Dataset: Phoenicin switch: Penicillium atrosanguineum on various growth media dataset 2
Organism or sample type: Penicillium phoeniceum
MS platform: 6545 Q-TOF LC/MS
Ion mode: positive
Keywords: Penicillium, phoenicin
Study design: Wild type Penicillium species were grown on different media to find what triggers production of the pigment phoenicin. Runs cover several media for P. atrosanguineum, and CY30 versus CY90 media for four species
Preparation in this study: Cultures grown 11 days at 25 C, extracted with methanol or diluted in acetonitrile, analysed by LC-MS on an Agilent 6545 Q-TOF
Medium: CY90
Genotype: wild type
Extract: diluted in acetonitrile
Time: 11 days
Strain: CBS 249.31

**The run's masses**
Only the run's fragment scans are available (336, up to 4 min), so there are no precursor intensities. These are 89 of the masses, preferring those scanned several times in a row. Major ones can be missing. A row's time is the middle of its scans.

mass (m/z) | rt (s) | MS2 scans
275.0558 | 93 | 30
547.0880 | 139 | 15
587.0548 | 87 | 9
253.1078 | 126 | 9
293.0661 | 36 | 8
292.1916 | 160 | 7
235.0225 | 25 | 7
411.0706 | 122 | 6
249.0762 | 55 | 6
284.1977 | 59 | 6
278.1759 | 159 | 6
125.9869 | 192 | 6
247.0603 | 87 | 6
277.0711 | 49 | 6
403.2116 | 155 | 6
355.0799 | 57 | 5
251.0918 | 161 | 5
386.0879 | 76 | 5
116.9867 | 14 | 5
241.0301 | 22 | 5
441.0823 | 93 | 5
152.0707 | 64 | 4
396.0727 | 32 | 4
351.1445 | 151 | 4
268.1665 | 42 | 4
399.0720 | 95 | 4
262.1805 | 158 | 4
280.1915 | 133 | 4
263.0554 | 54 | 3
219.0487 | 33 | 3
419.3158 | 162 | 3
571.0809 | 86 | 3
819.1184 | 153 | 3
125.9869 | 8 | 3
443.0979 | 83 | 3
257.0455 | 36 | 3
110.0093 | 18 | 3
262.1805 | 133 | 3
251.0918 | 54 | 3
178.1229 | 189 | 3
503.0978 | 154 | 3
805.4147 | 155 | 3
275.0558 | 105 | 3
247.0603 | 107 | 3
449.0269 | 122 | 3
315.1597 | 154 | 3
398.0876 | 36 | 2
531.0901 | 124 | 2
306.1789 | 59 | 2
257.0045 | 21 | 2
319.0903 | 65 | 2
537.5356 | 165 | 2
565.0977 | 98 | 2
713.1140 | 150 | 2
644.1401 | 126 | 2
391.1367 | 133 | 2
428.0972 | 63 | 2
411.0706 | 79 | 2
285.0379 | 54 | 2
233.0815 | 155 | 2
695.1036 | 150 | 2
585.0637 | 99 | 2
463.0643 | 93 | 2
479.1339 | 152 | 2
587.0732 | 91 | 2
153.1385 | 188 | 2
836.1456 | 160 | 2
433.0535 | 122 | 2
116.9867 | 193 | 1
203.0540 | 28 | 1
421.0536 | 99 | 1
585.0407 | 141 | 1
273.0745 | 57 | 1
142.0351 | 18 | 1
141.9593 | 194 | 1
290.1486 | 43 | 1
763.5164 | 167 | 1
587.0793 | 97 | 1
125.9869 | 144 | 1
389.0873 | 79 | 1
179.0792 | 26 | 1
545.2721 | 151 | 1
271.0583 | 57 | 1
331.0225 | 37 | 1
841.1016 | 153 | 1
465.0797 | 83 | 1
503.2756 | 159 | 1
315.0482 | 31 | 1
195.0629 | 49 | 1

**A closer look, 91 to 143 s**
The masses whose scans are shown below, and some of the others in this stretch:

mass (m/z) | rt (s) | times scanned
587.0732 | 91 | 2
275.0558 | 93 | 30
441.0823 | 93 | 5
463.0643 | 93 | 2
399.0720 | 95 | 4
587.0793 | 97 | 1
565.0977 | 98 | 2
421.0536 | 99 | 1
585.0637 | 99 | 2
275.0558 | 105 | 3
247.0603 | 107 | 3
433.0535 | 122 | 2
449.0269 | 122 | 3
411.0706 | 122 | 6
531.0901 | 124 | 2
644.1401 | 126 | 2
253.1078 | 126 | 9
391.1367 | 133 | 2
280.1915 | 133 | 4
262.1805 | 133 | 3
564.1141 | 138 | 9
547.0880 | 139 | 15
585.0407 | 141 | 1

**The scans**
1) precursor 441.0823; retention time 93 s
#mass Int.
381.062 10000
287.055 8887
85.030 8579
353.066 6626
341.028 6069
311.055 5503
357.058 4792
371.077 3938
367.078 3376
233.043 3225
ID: C22H17O10+; most likely C22H16O10 as [M+H]+. No structure assigned.
Peak assignments:
85.030 = C4H5O2+
233.043 = C12H9O5+
287.055 = C15H11O6+ (loss of C7H6O4)
311.055 = C17H11O6+ (loss of C5H6O4)
341.028 = C17H9O8+ (loss of C5H8O2)
353.066 = C19H13O7+ (loss of C3H4O3)
357.058 = C18H13O8+ (loss of C4H4O2)
367.078 = C20H15O7+ (loss of C2H2O3)
371.077 = C19H15O8+ (loss of C3H2O2)
381.062 = C20H13O8+ (loss of C2H4O2)

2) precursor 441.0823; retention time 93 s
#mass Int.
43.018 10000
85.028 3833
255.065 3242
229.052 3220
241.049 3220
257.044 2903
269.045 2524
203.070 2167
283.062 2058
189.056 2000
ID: C22H17O10+; most likely C22H16O10 as [M+H]+. No structure assigned. A better scan would help confirm this.
Peak assignments:
43.018 = C2H3O+
85.028 = C4H5O2+
189.056 = C11H9O3+
203.070 = C12H11O3+
241.049 = C14H9O4+
255.065 = C15H11O4+ (loss of C7H6O6)
257.044 = C14H9O5+ (loss of C8H8O5)
269.045 = C15H9O5+ (loss of C7H8O5)

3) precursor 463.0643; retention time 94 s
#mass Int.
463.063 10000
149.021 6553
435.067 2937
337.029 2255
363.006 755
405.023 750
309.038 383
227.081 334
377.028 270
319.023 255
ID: Appears at about the same time as scan 1, and the two masses fit one molecule, C22H16O10, as [M+H]+ there and [M+Na]+ here. The ion is then C22H16NaO10+.
Peak assignments:
435.067 = C21H16NaO9+ (loss of CO)
463.063 = precursor

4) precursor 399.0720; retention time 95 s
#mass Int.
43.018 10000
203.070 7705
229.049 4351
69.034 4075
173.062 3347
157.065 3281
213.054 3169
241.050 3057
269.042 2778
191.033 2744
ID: Tentative composition C20H15O9+. A better scan would help confirm this.
Peak assignments:
43.018 = C2H3O+
69.034 = C4H5O+
157.065 = C11H9O+
191.033 = C10H7O4+
203.070 = C12H11O3+ (loss of C8H4O6)
213.054 = C13H9O3+ (loss of C7H6O6)
229.049 = C13H9O4+ (loss of C7H6O5)
241.050 = C14H9O4+ (loss of C6H6O5)
269.042 = C15H9O5+ (loss of C5H6O4)

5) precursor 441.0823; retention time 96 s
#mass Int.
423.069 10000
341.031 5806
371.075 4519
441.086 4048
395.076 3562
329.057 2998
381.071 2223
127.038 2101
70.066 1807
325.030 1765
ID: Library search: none. Tentative formulas, best first: C23H13N4O6+, score 0.52. Top candidate: [M+H]+ of C23H12N4O6. Losses from the precursor: H2O to 423.069, CH2O2 to 395.076. Fragments with one fitting formula: 70.066 C4H8N+. Often a marker: 70.066 (proline immonium); isomers are possible.

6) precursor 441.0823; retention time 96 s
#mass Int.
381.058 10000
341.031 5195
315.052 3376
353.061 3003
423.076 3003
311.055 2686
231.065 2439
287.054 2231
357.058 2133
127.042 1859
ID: Tentative composition C22H17O10+.
Peak assignments:
231.065 = C13H11O4+
287.054 = C15H11O6+ (loss of C7H6O4)
311.055 = C17H11O6+ (loss of C5H6O4)
315.052 = C16H11O7+ (loss of C6H6O3)
341.031 = C17H9O8+ (loss of C5H8O2)
353.061 = C19H13O7+ (loss of C3H4O3)
357.058 = C18H13O8+ (loss of C4H4O2)
381.058 = C20H13O8+ (loss of C2H4O2)

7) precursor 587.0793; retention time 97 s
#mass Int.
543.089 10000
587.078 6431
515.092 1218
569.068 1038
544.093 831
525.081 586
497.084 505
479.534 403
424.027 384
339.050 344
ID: Tentative composition C28H20NaO13+. This ion alone may not settle the call.
Peak assignments:
525.081 = C27H18NaO10+ (loss of CH2O3)
543.089 = C27H20NaO11+ (loss of CO2)
569.068 = C28H18NaO12+ (loss of H2O)
587.078 = precursor

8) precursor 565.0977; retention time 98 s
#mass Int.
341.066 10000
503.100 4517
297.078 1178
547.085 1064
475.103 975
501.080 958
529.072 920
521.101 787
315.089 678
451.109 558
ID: Tentative composition C28H21O13+.
Peak assignments:
315.089 = C17H15O6+
341.066 = C18H13O7+
475.103 = C26H19O9+ (loss of C2H2O4)
501.080 = C27H17O10+ (loss of CH2O2 + H2O)
503.100 = C27H19O10+ (loss of CH2O3)
521.101 = C27H21O11+ (loss of CO2)
529.072 = C28H17O11+ (loss of 2 H2O)
547.085 = C28H19O12+ (loss of H2O)
Candidates for C28H20O13 [M+H]+, with the chance of each:
0.06 CC1=CC(=O)C2COc3c4c(c(O)c(C(=O)O)c3C2O1)OC1(C)Cc2oc3cc(O)cc(C(=O)O)c3c(=O)c2C4O1
0.04 Cc1c(C(=O)C2COc3cc(O)c(O)c(C(=O)O)c3C2=O)cc2c(=O)c3c(C(=O)O)cc(O)cc3oc2c1C(C)O (in silico)
0.90 something else

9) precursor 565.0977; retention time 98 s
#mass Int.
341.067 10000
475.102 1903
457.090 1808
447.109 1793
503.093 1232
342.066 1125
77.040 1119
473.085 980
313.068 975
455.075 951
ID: Tentative composition C28H21O13+.
Peak assignments:
77.040 = C6H5+
313.068 = C17H13O6+
447.109 = C25H19O8+ (loss of C3H2O5)
455.075 = C26H15O8+ (loss of C2H6O5)
457.090 = C26H17O8+ (loss of C2H4O5)
473.085 = C26H17O9+ (loss of C2H4O4)
475.102 = C26H19O9+ (loss of C2H2O4)
503.093 = C27H19O10+ (loss of CH2O3)

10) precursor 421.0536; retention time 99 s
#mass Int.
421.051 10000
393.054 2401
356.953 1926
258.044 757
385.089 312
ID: C20H14NaO9+; most likely C20H14O9 as [M+Na]+. No structure assigned. This ion alone may not settle the call.
Peak assignments:
393.054 = C19H14NaO8+ (loss of CO)
421.051 = precursor

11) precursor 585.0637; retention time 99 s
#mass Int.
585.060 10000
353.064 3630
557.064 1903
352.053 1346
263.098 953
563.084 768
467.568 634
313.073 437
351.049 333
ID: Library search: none. Tentative formulas, best first: C23H22O16P+, score 0.15. Losses from the precursor: CO to 557.064.

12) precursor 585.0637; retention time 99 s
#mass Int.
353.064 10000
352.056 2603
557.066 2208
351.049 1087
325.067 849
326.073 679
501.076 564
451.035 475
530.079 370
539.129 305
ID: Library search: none. Tentative formulas, best first: C28H18NaO13+, score 0.11. Losses from the precursor: CO to 557.066.

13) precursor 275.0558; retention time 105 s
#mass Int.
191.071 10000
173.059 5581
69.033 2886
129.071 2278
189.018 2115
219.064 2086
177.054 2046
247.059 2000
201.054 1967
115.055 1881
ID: Reads as metal adduct ion.

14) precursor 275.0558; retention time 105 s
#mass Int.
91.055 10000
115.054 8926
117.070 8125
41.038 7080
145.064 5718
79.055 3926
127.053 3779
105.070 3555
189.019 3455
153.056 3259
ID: Tentative composition C14H11O6+. A better scan would help confirm this.
Peak assignments:
41.038 = C3H5+
79.055 = C6H7+ (loss of C8H4O6)
91.055 = C7H7+ (loss of C7H4O6)
115.054 = C9H7+ (loss of C5H4O6)
127.053 = C10H7+ (loss of C4H4O6)
145.064 = C10H9O+ (loss of C4H2O5)

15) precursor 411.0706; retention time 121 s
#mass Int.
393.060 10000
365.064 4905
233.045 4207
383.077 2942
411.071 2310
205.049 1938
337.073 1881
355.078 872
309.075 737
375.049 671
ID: C21H15O9+; most likely C21H14O9 as [M+H]+. No structure assigned.
Peak assignments:
205.049 = C11H9O4+
233.045 = C12H9O5+ (loss of C9H6O4)
309.075 = C18H13O5+ (loss of C3H2O4)
337.073 = C19H13O6+ (loss of C2H2O3)
355.078 = C19H15O7+ (loss of C2O2)
365.064 = C20H13O7+ (loss of CH2O2)
375.049 = C21H11O7+ (loss of 2 H2O)
383.077 = C20H15O8+ (loss of CO)
393.060 = C21H13O8+ (loss of H2O)
411.071 = precursor

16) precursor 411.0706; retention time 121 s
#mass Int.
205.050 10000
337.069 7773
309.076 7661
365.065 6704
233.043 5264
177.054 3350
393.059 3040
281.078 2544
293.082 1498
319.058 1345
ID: C21H15O9+; most likely C21H14O9 as [M+H]+. No structure assigned.
Peak assignments:
177.054 = C10H9O3+
205.050 = C11H9O4+
233.043 = C12H9O5+ (loss of C9H6O4)
281.078 = C17H13O4+ (loss of C4H2O5)
293.082 = C18H13O4+ (loss of C3H2O5)
309.076 = C18H13O5+ (loss of C3H2O4)
319.058 = C19H11O5+ (loss of C2H4O4)
337.069 = C19H13O6+ (loss of C2H2O3)
365.065 = C20H13O7+ (loss of CH2O2)
393.059 = C21H13O8+ (loss of H2O)

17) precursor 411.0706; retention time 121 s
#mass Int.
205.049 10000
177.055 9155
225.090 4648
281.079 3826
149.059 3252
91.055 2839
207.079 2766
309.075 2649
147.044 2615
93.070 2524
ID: C21H15O9+; most likely C21H14O9 as [M+H]+. No structure assigned.
Peak assignments:
91.055 = C7H7+
147.044 = C9H7O2+
149.059 = C9H9O2+
177.055 = C10H9O3+
205.049 = C11H9O4+
207.079 = C15H11O+
281.079 = C17H13O4+ (loss of C4H2O5)
309.075 = C18H13O5+ (loss of C3H2O4)

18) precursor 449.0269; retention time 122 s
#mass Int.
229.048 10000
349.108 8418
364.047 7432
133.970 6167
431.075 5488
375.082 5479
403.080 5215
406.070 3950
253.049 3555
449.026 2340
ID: Elutes with scan 15, and together they fit one molecule, C21H14O9, as [M+H]+ there and [M+K]+ here. The ion is then C21H14KO9+.

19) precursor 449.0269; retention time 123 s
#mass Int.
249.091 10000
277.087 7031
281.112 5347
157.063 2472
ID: Elutes with scan 15, and the two masses fit one molecule, C21H14O9, as [M+H]+ there and [M+K]+ here. So this ion is probably C21H14KO9+.
Peak assignments:
249.091 = C17H13O2+ (loss of C4HKO7)
277.087 = C18H13O3+ (loss of C3HKO6)

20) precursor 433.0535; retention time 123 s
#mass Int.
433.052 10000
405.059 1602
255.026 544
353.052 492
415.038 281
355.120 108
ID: Comes out with scan 15, and together they fit one molecule, C21H14O9, as [M+H]+ there and [M+Na]+ here. That would make the ion C21H14NaO9+.
Peak assignments:
405.059 = C20H14NaO8+ (loss of CO)
415.038 = C21H12NaO8+ (loss of H2O)
433.052 = precursor

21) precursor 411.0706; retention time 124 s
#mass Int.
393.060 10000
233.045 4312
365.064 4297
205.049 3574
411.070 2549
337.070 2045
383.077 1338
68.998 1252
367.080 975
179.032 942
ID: C21H15O9+; most likely C21H14O9 as [M+H]+. No structure assigned.
Peak assignments:
68.998 = C3HO2+
179.032 = C9H7O4+
205.049 = C11H9O4+
233.045 = C12H9O5+ (loss of C9H6O4)
337.070 = C19H13O6+ (loss of C2H2O3)
365.064 = C20H13O7+ (loss of CH2O2)
367.080 = C20H15O7+ (loss of CO2)
383.077 = C20H15O8+ (loss of CO)
393.060 = C21H13O8+ (loss of H2O)
411.070 = precursor

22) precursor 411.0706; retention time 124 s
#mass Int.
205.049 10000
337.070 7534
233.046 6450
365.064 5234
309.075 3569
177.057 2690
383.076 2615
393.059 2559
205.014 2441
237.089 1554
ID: C21H15O9+; most likely C21H14O9 as [M+H]+. No structure assigned.
Peak assignments:
205.049 = C11H9O4+
233.046 = C12H9O5+ (loss of C9H6O4)
309.075 = C18H13O5+ (loss of C3H2O4)
337.070 = C19H13O6+ (loss of C2H2O3)
365.064 = C20H13O7+ (loss of CH2O2)
383.076 = C20H15O8+ (loss of CO)
393.059 = C21H13O8+ (loss of H2O)

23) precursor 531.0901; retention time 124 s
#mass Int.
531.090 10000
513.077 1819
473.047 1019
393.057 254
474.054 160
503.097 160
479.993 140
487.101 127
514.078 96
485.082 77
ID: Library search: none. Tentative formulas, best first: C20H23N2O13S+, score 0.58; C23H19N2O13+, score 0.19. Top candidate: [M+H]+ of C20H22N2O13S. Assuming C20H23N2O13S+: peaks explained: 513.077 C20H21N2O12S+, 503.097 C19H23N2O12S+, 487.101 C19H23N2O11S+, 485.082 C19H21N2O11S+, 473.047 C17H17N2O12S+. Losses from the precursor: H2O to 513.077.

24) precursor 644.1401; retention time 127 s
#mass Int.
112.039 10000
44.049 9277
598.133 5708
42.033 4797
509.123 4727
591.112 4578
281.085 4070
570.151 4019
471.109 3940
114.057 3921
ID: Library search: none. Tentative formulas, best first: C33H26NO13+, score 0.58. Assuming C33H26NO13+: fragment formulas: 598.133 C32H24NO11+, 591.112 C30H23O13+, 509.123 C30H21O8+, 112.039 C5H6NO2+, 44.049 C2H6N+, 42.033 C2H4N+. Losses from the precursor: CH2O2 to 598.133.

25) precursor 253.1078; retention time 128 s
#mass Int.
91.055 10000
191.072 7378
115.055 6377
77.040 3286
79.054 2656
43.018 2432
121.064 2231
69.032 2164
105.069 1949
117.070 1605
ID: Tentative composition C13H17O5+.
Peak assignments:
43.018 = C2H3O+
69.032 = C4H5O+ (loss of C9H12O4)
77.040 = C6H5+ (loss of C7H12O5)
79.054 = C6H7+ (loss of C7H10O5)
91.055 = C7H7+ (loss of C6H10O5)
105.069 = C8H9+ (loss of C5H8O5)
115.055 = C9H7+ (loss of C4H10O5)
117.070 = C9H9+ (loss of C4H8O5)
121.064 = C8H9O+ (loss of C5H8O4)
191.072 = C11H11O3+ (loss of C2H6O2)

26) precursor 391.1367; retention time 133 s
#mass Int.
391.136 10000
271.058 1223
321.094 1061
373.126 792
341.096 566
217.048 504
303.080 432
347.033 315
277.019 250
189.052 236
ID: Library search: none. Tentative formulas, best first: C22H17F2N4O+, score 0.51; C19H18F3N4O2+, score 0.37. Top candidate: [M+H]+ of C22H16F2N4O. Assuming C22H17F2N4O+: peaks explained: 373.126 C22H15F2N4+, 321.094 C18H11F2N4+, 189.052 C12H7F2+. Losses from the precursor: H2O to 373.126.

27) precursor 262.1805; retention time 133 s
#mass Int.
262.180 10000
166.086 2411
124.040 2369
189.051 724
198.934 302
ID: C16H24NO2+; most likely C16H23NO2 as [M+H]+. No structure assigned.
Peak assignments:
124.040 = C6H6NO2+ (loss of C10H18)
166.086 = C9H12NO2+ (loss of C7H12)
262.180 = precursor
Candidates, with the chance of each:
0.14 deoxyakanthomycin, CC1CC(C)C(c2c(O)ccnc2O)C(C)C(C)(O)C1 as [M+H-H2O]+
0.03 Menthyl nicotinate, CC1CCC(C(C)C)C(OC(=O)c2cccnc2)C1 as [M+H]+
0.83 something else

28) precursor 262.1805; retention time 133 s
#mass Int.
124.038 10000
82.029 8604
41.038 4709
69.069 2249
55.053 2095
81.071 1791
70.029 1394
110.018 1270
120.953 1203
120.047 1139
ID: Tentative composition C16H24NO2+.
Peak assignments:
41.038 = C3H5+
55.053 = C4H7+
69.069 = C5H9+ (loss of C11H15NO2)
70.029 = C3H4NO+ (loss of C13H20O)
81.071 = C6H9+ (loss of C10H15NO2)
82.029 = C4H4NO+ (loss of C12H20O)
124.038 = C6H6NO2+ (loss of C10H18)
Candidates for C16H23NO2 [M+H]+, with the chance of each:
0.16 Hypocrellutin B, CC1CC(C)C2c3c(cc[nH]c3=O)OC(C)(C1)C2C
0.05 deoxy-PF1140, CC1CC(C)C2c3c(ccnc3O)OC(C)C2(C)C1
0.03 Hypocrellutin C, CC1CC(C)C2c3c(O)ccnc3OC(C)(C1)C2C
0.76 something else

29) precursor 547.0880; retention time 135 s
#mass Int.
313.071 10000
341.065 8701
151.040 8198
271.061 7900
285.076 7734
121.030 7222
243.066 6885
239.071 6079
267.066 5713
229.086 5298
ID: C28H19O12+; most likely C28H18O12 as [M+H]+. No structure assigned. A better scan would help confirm this.
Peak assignments:
121.030 = C7H5O2+
151.040 = C8H7O3+
239.071 = C15H11O3+
243.066 = C14H11O4+
267.066 = C16H11O4+
271.061 = C15H11O5+
285.076 = C16H13O5+
313.071 = C17H13O6+
341.065 = C18H13O7+

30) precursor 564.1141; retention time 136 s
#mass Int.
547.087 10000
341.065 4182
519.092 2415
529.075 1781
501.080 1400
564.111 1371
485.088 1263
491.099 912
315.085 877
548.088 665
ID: Elutes with scan 29, and the two masses fit one molecule, C28H18O12, as [M+H]+ there and [M+NH4]+ here. That would make the ion C28H22NO12+.
Peak assignments:
315.085 = C17H15O6+
341.065 = C18H13O7+
485.088 = C27H17O9+ (loss of CH5NO3)
491.099 = C26H19O10+ (loss of C2H3NO2)
501.080 = C27H17O10+ (loss of CH5NO2)
519.092 = C27H19O11+ (loss of CH3NO)
529.075 = C28H17O11+ (loss of H2O + NH3)
547.087 = C28H19O12+ (loss of NH3)
564.111 = precursor

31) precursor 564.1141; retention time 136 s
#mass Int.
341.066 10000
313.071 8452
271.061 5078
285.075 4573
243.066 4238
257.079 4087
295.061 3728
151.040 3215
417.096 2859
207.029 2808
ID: Elutes with scan 29, and together they fit one molecule, C28H18O12, as [M+H]+ there and [M+NH4]+ here. That would make the ion C28H22NO12+.
Peak assignments:
151.040 = C8H7O3+
207.029 = C10H7O5+
243.066 = C14H11O4+
257.079 = C15H13O4+
271.061 = C15H11O5+
285.075 = C16H13O5+
295.061 = C17H11O5+
313.071 = C17H13O6+
341.066 = C18H13O7+
417.096 = C24H17O7+ (loss of C4H5NO5)

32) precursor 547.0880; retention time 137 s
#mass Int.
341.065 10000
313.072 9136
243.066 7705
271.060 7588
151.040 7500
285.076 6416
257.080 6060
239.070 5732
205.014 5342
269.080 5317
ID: C28H19O12+; most likely C28H18O12 as [M+H]+. No structure assigned. A better scan would help confirm this.
Peak assignments:
151.040 = C8H7O3+
239.070 = C15H11O3+
243.066 = C14H11O4+
269.080 = C16H13O4+
271.060 = C15H11O5+
285.076 = C16H13O5+
313.072 = C17H13O6+
341.065 = C18H13O7+

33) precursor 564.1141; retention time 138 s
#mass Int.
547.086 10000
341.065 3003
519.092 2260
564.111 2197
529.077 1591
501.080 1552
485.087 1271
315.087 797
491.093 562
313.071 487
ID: Appears at about the same time as scan 29, and the two masses fit one molecule, C28H18O12, as [M+H]+ there and [M+NH4]+ here. That would make the ion C28H22NO12+.
Peak assignments:
313.071 = C17H13O6+
315.087 = C17H15O6+
341.065 = C18H13O7+
485.087 = C27H17O9+ (loss of CH5NO3)
491.093 = C26H19O10+ (loss of C2H3NO2)
501.080 = C27H17O10+ (loss of CH5NO2)
519.092 = C27H19O11+ (loss of CH3NO)
529.077 = C28H17O11+ (loss of H2O + NH3)
547.086 = C28H19O12+ (loss of NH3)
564.111 = precursor

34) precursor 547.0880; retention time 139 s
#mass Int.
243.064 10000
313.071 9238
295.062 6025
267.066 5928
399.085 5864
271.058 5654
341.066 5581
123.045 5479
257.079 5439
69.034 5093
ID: C28H19O12+; most likely C28H18O12 as [M+H]+. No structure assigned. A better scan would help confirm this.
Peak assignments:
69.034 = C4H5O+
123.045 = C7H7O2+
243.064 = C14H11O4+
267.066 = C16H11O4+
271.058 = C15H11O5+
313.071 = C17H13O6+
341.066 = C18H13O7+
399.085 = C24H15O6+ (loss of C4H4O6)

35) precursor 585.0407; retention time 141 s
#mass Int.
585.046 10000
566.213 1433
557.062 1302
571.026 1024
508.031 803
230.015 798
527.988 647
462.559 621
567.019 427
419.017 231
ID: Elutes with scan 29, and the two masses fit one molecule, C28H18O12, as [M+H]+ there and [M+K]+ here. The ion is then C28H18KO12+.

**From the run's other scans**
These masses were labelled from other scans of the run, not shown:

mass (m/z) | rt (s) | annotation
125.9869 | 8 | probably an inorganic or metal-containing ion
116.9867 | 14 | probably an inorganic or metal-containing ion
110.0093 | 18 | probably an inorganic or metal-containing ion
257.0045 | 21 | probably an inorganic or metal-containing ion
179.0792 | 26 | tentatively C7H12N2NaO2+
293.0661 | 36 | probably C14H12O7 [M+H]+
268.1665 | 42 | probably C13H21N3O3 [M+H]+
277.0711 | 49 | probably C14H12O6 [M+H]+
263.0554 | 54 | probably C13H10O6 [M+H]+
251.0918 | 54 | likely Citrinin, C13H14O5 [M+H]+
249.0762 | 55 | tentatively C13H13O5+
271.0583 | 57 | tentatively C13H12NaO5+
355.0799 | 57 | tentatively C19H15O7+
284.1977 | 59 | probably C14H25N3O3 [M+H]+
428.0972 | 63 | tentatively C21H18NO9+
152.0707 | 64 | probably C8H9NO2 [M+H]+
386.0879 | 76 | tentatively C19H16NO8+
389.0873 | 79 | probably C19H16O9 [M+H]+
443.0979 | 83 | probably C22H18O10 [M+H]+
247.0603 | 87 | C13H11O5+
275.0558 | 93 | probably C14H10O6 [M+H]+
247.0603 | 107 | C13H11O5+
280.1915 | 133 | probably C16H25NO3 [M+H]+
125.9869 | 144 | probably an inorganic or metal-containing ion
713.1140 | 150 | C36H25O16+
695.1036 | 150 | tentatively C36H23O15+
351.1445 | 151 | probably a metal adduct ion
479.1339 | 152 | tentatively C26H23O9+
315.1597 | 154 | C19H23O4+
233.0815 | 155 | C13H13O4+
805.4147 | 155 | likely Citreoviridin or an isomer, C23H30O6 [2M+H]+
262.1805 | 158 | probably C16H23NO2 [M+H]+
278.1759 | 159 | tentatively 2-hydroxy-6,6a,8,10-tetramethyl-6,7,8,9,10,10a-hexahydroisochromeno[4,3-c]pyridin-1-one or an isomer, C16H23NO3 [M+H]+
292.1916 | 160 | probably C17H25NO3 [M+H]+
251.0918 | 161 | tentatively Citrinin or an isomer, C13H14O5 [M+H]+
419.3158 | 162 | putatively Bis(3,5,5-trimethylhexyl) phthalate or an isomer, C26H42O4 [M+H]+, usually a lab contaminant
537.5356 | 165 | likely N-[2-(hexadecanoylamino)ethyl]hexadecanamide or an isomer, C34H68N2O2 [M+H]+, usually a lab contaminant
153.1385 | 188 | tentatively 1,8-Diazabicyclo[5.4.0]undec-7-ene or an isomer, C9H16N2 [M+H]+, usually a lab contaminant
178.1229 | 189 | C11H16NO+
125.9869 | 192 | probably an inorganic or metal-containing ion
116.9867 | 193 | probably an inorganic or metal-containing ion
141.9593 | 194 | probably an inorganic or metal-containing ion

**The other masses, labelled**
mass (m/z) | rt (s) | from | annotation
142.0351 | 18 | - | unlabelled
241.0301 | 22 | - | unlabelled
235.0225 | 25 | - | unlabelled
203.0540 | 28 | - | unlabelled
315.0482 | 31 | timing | probably [M+Na]+ of the molecule that gives 293.0661 (C14H12O7)
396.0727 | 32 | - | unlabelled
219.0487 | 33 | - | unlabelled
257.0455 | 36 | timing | probably [M+H-2H2O]+ of the molecule that gives 293.0661 (C14H12O7)
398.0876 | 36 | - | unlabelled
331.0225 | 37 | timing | probably [M+K]+ of the molecule that gives 293.0661 (C14H12O7)
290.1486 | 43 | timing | probably [M+Na]+ of the molecule that gives 268.1665 (C13H21N3O3)
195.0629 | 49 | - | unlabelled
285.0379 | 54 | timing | probably [M+Na]+ of the molecule that gives 263.0554 (C13H10O6)
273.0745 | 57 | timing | probably [M+Na]+ of the molecule that gives 251.0918 (likely Citrinin)
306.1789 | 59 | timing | probably [M+Na]+ of the molecule that gives 284.1977 (C14H25N3O3)
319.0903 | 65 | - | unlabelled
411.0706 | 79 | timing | probably [M+Na]+ of the molecule that gives 389.0873 (C19H16O9)
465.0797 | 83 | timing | probably [M+Na]+ of the molecule that gives 443.0979 (C22H18O10)
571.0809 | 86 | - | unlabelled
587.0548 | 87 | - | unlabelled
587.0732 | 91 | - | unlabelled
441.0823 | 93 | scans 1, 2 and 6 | probably C22H16O10 [M+H]+
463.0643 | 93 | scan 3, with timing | probably [M+Na]+ of the molecule that gives 441.0823 (C22H16O10)
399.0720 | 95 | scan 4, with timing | probably [M+H]+ of the molecule that gives 421.0536 (C20H14O9)
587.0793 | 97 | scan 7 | tentatively C28H20NaO13+
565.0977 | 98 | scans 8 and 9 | tentatively C28H21O13+
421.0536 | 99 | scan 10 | probably C20H14O9 [M+Na]+
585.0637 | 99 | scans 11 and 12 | unlabelled
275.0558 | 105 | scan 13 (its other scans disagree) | probably a metal adduct ion
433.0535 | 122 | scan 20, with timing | probably [M+Na]+ of the molecule that gives 411.0706 (C21H14O9)
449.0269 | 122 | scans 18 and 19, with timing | probably [M+K]+ of the molecule that gives 411.0706 (C21H14O9)
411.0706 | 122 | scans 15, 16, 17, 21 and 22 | probably C21H14O9 [M+H]+
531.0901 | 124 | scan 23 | unlabelled
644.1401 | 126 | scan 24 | unlabelled
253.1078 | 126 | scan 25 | tentatively C13H17O5+
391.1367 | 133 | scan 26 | unlabelled
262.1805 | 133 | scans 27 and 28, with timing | probably [M+H-H2O]+ of the molecule that gives 280.1915 (C16H25NO3)
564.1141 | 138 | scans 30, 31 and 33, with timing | probably [M+NH4]+ of the molecule that gives 547.0880 (C28H18O12)
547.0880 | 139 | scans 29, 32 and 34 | probably C28H18O12 [M+H]+
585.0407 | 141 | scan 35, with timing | probably [M+K]+ of the molecule that gives 547.0880 (C28H18O12)
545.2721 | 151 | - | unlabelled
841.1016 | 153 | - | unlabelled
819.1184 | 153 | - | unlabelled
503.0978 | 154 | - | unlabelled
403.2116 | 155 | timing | probably [M+H]+ of the molecule that gives 805.4147 (likely Citreoviridin or an isomer)
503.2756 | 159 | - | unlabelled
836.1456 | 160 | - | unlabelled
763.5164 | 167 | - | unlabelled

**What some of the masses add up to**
- At 36 s, 4 masses probably come from one molecule, C14H12O7: 293.0661 [M+H]+, 315.0482 [M+Na]+, 331.0225 [M+K]+ and 257.0455 [M+H-2H2O]+.
- At 42 s, 2 masses probably come from one molecule, C13H21N3O3: 268.1665 [M+H]+ and 290.1486 [M+Na]+.
- At 54 s, 2 masses probably come from one molecule, C13H10O6: 263.0554 [M+H]+ and 285.0379 [M+Na]+.
- At 54 s, 2 masses probably come from one molecule, likely Citrinin (C13H14O5): 251.0918 [M+H]+ and 273.0745 [M+Na]+.
- At 59 s, 2 masses probably come from one molecule, C14H25N3O3: 284.1977 [M+H]+ and 306.1789 [M+Na]+.
- At 79 s, 2 masses probably come from one molecule, C19H16O9: 389.0873 [M+H]+ and 411.0706 [M+Na]+.
- At 83 s, 2 masses probably come from one molecule, C22H18O10: 443.0979 [M+H]+ and 465.0797 [M+Na]+.
- At 93 s, 2 masses probably come from one molecule, C22H16O10: 441.0823 [M+H]+ and 463.0643 [M+Na]+.
- At 99 s, 2 masses probably come from one molecule, C20H14O9: 421.0536 [M+Na]+ and 399.0720 [M+H]+.
- At 122 s, 3 masses probably come from one molecule, C21H14O9: 411.0706 [M+H]+, 433.0535 [M+Na]+ and 449.0269 [M+K]+.
- At 133 s, 2 masses probably come from one molecule, C16H25NO3: 280.1915 [M+H]+ and 262.1805 [M+H-H2O]+.
- At 139 s, 3 masses probably come from one molecule, C28H18O12: 547.0880 [M+H]+, 564.1141 [M+NH4]+ and 585.0407 [M+K]+.
- At 155 s, 2 masses probably come from one molecule, likely Citreoviridin or an isomer (C23H30O6): 805.4147 [2M+H]+ and 403.2116 [M+H]+.